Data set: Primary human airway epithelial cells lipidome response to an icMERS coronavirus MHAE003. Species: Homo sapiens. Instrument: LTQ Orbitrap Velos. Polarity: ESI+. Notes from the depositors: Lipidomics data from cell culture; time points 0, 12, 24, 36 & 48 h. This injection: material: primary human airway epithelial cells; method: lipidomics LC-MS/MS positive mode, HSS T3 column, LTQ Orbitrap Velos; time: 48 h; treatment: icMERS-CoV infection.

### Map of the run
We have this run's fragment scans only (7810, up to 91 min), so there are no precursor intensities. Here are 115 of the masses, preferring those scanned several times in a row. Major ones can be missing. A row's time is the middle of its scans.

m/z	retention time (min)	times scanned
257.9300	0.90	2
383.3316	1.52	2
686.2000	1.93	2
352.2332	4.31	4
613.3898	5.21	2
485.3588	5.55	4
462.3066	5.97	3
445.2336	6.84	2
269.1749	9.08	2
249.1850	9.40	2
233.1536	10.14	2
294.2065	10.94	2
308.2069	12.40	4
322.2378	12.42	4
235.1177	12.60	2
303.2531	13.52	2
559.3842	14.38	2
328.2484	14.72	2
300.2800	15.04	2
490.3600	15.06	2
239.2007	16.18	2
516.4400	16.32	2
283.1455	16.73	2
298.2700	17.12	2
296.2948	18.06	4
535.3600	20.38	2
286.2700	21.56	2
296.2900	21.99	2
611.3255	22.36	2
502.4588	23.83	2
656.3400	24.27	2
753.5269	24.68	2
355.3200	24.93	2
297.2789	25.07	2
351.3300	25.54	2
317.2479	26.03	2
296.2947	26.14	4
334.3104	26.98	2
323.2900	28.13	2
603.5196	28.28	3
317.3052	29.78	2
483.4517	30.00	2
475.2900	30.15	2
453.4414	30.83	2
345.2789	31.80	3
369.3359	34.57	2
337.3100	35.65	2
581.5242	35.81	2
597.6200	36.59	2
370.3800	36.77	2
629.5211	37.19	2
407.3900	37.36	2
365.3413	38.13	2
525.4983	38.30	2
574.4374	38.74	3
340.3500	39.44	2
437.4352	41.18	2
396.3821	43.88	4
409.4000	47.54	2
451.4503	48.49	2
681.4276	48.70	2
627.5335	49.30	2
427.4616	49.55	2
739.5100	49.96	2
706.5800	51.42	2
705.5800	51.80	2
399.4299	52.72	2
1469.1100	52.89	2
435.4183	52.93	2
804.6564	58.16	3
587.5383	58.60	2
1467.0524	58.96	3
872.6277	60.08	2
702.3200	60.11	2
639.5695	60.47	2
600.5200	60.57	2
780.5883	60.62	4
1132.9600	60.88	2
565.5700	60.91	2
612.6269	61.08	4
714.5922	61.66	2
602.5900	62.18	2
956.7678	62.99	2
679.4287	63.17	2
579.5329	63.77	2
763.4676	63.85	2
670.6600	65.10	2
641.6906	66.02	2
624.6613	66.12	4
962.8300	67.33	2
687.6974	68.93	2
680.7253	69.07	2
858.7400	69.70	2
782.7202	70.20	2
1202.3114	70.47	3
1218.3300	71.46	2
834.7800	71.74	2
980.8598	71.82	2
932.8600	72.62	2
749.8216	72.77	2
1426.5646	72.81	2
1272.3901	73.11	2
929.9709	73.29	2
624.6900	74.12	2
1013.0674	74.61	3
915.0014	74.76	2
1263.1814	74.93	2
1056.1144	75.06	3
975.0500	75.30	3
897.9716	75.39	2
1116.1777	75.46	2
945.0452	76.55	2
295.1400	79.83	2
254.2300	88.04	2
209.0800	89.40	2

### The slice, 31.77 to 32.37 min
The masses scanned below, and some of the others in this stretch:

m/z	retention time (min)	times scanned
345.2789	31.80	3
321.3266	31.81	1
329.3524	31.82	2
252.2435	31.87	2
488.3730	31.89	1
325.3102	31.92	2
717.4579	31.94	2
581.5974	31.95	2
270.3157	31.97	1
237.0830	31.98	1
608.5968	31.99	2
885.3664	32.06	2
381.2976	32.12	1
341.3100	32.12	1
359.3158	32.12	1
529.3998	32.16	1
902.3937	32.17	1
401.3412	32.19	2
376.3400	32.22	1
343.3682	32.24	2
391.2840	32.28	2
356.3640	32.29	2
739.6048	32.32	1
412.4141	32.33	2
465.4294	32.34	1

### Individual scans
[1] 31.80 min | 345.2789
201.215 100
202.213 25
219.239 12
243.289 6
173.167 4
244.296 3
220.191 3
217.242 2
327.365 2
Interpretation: Composition C23H37O2+; not identified further. A better scan would help confirm this.

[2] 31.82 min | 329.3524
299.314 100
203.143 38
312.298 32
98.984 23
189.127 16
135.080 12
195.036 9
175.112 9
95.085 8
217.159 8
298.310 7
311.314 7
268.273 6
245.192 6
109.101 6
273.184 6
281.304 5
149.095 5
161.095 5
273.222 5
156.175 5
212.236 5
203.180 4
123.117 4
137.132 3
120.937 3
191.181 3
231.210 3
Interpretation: By mass alone: 109.101 C8H13+, 95.085 C7H11+. Formula: undetermined. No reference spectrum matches.

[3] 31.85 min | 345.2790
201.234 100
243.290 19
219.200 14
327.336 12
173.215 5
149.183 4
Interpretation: Composition C23H37O2+; not identified further. A better scan would help confirm this. Some main peaks are unassigned, so the spectrum may be mixed.

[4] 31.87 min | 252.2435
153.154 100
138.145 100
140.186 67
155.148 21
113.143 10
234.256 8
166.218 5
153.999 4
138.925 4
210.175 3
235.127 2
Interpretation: Composition C15H30N3+; not identified further. A better scan would help confirm this. Some main peaks are unassigned, so the spectrum may be mixed.

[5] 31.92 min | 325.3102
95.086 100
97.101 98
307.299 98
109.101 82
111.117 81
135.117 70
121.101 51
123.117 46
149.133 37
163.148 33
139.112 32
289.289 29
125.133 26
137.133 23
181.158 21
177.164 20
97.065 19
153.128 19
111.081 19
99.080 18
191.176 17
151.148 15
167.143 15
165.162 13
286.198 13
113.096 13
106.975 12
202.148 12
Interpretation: Ion C21H41O2+, likely [M+H]+ of C21H40O2; structure open. Confidence 0.92. Class: Fatty Acyls.
Fragment ions:
- m/z 95.086 C7H11+
- m/z 97.065 C6H9O+
- m/z 97.101 C7H13+
- m/z 99.080 C6H11O+
- m/z 109.101 C8H13+
- m/z 111.081 C7H11O+
- m/z 111.117 C8H15+
- m/z 113.096 C7H13O+
- m/z 121.101 C9H13+
- m/z 123.117 C9H15+
- m/z 125.133 C9H17+
- m/z 135.117 C10H15+
- m/z 137.133 C10H17+
- m/z 139.112 C9H15O+
- m/z 149.133 C11H17+
- m/z 151.148 C11H19+
- m/z 153.128 C10H17O+
- m/z 163.148 C12H19+
- m/z 167.143 C11H19O+
- m/z 177.164 C13H21+
- m/z 181.158 C12H21O+
- m/z 289.289 C21H37+ (2 H2O lost)
- m/z 307.299 C21H39O+ (H2O lost)

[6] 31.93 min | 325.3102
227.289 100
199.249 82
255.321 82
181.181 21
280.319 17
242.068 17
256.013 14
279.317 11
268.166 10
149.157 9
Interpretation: Composition C21H41O2+; not identified further. A better scan would help confirm this. Some main peaks are unassigned, so the spectrum may be mixed.

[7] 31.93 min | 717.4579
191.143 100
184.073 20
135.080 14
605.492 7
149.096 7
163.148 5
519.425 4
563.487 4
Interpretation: [M+NH4]+ of C42H57N3O6, probably Antioxidant TH-1790, Cc1cc(C(C)(C)C)c(O)c(C)c1Cn1c(=O)n(Cc2c(C)cc(C(C)(C)C)c(O)c2C)c(=O)n(Cc2c(C)cc(C(C)(C)C)c(O)c2C)c1=O. Confidence 0.81.
Fragment ions:
- m/z 135.080 C9H11O+
- m/z 149.096 C10H13O+
- m/z 163.148 C12H19+
- m/z 191.143 C13H19O+
Chance of each structure for C42H57N3O6 [M+NH4]+:
- Antioxidant TH-1790, Cc1cc(C(C)(C)C)c(O)c(C)c1Cn1c(=O)n(Cc2c(C)cc(C(C)(C)C)c(O)c2C)c(=O)n(Cc2c(C)cc(C(C)(C)C)c(O)c2C)c1=O: 81%
- not listed: 19%

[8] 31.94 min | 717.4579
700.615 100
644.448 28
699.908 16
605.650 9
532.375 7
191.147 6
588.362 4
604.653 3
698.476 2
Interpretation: Ion formula probably C42H61N4O6+. A better scan would help confirm this. Some main peaks are unassigned, so the spectrum may be mixed.

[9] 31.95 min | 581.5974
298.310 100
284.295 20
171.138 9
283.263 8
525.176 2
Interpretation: Tentative formulas, best first: C37H77N2O2+ 0.42. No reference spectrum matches.

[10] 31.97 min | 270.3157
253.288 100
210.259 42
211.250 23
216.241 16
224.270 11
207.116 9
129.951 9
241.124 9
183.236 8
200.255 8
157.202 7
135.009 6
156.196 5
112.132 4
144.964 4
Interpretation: Composition C18H40N+; not identified further. Confidence 0.93. Class: Organonitrogen compounds.
Fragment ions:
- m/z 253.288 C18H37+ (NH3 lost)

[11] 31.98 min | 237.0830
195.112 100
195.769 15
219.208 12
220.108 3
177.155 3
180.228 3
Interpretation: Likely inorganic or metal-containing ion. A better scan would help confirm this. Confidence 0.91.

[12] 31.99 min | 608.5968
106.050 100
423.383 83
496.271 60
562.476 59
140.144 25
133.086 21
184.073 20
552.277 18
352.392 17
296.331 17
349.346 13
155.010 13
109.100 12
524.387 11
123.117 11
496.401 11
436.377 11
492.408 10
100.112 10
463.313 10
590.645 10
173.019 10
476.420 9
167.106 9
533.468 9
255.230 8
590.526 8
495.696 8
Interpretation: Ion formula probably C39H78NO3+. A better scan would help confirm this. Confidence 0.77.
Fragment ions:
- m/z 100.112 C6H14N+
- m/z 106.050 C3H8NO3+
- m/z 109.100 C8H13+
- m/z 123.117 C9H15+
- m/z 140.144 C9H18N+
- m/z 167.106 C10H15O2+
- m/z 255.230 C16H31O2+
- m/z 296.331 C20H42N+
- m/z 349.346 C24H45O+
- m/z 352.392 C24H50N+
- m/z 423.383 C27H51O3+

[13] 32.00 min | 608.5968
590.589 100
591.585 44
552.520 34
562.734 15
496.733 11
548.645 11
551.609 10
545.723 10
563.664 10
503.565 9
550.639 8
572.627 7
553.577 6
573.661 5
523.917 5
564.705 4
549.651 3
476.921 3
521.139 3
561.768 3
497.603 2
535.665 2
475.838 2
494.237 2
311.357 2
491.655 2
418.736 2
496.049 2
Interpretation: Likely the lipid Cer 39:1;O2 (C39H77NO3, [M+H]+).

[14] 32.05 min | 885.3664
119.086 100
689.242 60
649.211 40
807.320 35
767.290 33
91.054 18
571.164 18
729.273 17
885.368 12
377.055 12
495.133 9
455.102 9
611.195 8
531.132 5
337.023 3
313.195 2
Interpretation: Tentatively CC(C)(c1ccccc1)c1ccc(OP2(=O)OCC3(CO2)COP(=O)(Oc2ccc(C(C)(C)c4ccccc4)cc2C(C)(C)c2ccccc2)OC3)c(C(C)(C)c2ccccc2)c1 (C53H58O8P2, [M+H]+). A better scan would help confirm this. Confidence 0.64.
Fragment ions:
- m/z 91.054 C7H7+
- m/z 119.086 C9H11+
- m/z 729.273 C41H47O8P2+
- m/z 807.320 C47H53O8P2+ (C6H6 lost)
- m/z 885.368 C53H59O8P2+ precursor
Chance of each structure for C53H58O8P2 [M+H]+:
- CC(C)(c1ccccc1)c1ccc(OP2(=O)OCC3(CO2)COP(=O)(Oc2ccc(C(C)(C)c4ccccc4)cc2C(C)(C)c2ccccc2)OC3)c(C(C)(C)c2ccccc2)c1: 64%
- not listed: 36%

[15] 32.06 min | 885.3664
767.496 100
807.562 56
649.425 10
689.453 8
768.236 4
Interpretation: Ion formula probably C53H59O8P2+. A better scan would help confirm this. Some main peaks are unassigned, so the spectrum may be mixed.

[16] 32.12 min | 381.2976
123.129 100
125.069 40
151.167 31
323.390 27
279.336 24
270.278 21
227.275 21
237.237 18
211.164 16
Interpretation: Ion formula probably C21H42NaO4+. A better scan would help confirm this.

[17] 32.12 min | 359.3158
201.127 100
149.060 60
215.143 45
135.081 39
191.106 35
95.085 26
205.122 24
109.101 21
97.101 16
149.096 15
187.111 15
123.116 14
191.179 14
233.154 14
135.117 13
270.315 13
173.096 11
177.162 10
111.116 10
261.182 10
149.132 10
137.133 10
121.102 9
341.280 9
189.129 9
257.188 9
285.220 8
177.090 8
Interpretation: Composition C21H43O4+; not identified further.

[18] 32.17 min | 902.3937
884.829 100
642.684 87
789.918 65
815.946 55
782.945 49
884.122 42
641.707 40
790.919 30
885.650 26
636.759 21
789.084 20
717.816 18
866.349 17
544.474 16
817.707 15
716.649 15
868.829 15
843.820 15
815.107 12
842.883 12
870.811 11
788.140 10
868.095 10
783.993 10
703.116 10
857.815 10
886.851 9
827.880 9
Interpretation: Ion formula probably C53H62NO8P2+. Another ion of the same compound would help confirm this. Some main peaks are unassigned, so the spectrum may be mixed.

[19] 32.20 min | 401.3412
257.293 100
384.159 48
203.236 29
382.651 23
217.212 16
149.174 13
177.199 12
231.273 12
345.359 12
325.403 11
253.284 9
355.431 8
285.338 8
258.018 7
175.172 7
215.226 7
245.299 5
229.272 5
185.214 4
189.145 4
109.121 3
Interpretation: Composition C27H45O2+; not identified further. A better scan would help confirm this. Some main peaks are unassigned, so the spectrum may be mixed.

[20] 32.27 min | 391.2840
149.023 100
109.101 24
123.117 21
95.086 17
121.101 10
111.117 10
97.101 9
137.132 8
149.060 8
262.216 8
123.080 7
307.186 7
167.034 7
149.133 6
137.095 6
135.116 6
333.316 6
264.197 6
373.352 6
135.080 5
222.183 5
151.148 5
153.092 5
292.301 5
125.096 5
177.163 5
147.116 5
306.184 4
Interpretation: Ion C24H39O4+, likely [M+H]+ of C24H38O4; structure open. Confidence 0.80. Class: Benzene and substituted derivatives.
Fragment ions:
- m/z 95.086 C7H11+
- m/z 97.101 C7H13+
- m/z 109.101 C8H13+
- m/z 111.117 C8H15+
- m/z 121.101 C9H13+
- m/z 123.080 C8H11O+
- m/z 123.117 C9H15+
- m/z 125.096 C8H13O+
- m/z 135.080 C9H11O+
- m/z 135.116 C10H15+
- m/z 137.095 C9H13O+
- m/z 137.132 C10H17+
- m/z 147.116 C11H15+
- m/z 149.023 C8H5O3+
- m/z 149.060 C9H9O2+
- m/z 149.133 C11H17+
- m/z 151.148 C11H19+
- m/z 153.092 C9H13O2+
- m/z 167.034 C8H7O4+
- m/z 177.163 C13H21+

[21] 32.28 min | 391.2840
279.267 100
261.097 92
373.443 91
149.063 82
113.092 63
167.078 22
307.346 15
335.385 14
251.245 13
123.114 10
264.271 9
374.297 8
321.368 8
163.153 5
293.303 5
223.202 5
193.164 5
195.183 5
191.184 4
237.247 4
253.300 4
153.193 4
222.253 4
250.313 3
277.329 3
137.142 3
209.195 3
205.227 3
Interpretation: Ion formula probably C24H39O4+. Some main peaks are unassigned, so the spectrum may be mixed.

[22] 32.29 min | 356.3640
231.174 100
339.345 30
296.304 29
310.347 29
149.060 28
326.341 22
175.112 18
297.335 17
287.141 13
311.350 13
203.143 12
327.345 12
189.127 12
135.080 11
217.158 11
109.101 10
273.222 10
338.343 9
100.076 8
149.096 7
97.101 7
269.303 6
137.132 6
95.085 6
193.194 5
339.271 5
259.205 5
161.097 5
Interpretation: By mass alone: 137.132 C10H17+, 109.101 C8H13+, 97.101 C7H13+, 95.085 C7H11+. Formula: undetermined. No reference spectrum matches.

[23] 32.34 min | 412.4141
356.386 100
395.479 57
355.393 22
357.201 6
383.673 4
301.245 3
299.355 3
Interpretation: Ion formula probably C26H54NO2+. Confidence 0.70.
Fragment ions:
- m/z 355.393 C24H51O+ (C2H3NO lost)
- m/z 356.386 C23H50NO+ (C3H4O lost)

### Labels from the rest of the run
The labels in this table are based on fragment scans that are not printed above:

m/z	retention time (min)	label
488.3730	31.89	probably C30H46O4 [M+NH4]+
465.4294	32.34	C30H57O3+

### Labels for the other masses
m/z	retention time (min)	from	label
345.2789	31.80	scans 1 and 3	probably C23H37O2+
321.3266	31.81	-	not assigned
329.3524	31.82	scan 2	not assigned
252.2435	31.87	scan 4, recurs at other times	probably C15H30N3+ (the spectrum may be mixed) (perhaps background, or a peak's tail)
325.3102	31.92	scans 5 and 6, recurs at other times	probably C21H40O2 [M+H]+ (perhaps background, or a peak's tail)
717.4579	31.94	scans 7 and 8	likely Antioxidant TH-1790, C42H57N3O6 [M+NH4]+, usually a lab contaminant
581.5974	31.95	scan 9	not assigned
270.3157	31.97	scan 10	C18H40N+
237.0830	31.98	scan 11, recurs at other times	probably an inorganic or metal-containing ion (perhaps background, or a peak's tail)
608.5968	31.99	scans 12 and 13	likely Cer 39:1;O2, C39H77NO3 [M+H]+
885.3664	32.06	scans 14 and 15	tentatively CC(C)(c1ccccc1)c1ccc(OP2(=O)OCC3(CO2)COP(=O)(Oc2ccc(C(C)(C)c4ccccc4)cc2C(C)(C)c2ccccc2)OC3)c(C(C)(C)c2ccccc2)c1, C53H58O8P2 [M+H]+, usually a lab contaminant
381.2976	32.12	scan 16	tentatively C21H42NaO4+
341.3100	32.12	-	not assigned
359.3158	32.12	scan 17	probably C21H43O4+
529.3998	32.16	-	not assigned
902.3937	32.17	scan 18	tentatively C53H62NO8P2+ (the spectrum may be mixed)
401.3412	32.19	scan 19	probably C27H45O2+ (the spectrum may be mixed)
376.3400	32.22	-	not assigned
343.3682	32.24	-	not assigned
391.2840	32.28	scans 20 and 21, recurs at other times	probably C24H38O4 [M+H]+ (perhaps background, or a peak's tail)
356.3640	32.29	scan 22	not assigned
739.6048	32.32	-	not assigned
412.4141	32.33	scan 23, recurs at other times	tentatively C26H54NO2+ (perhaps background, or a peak's tail)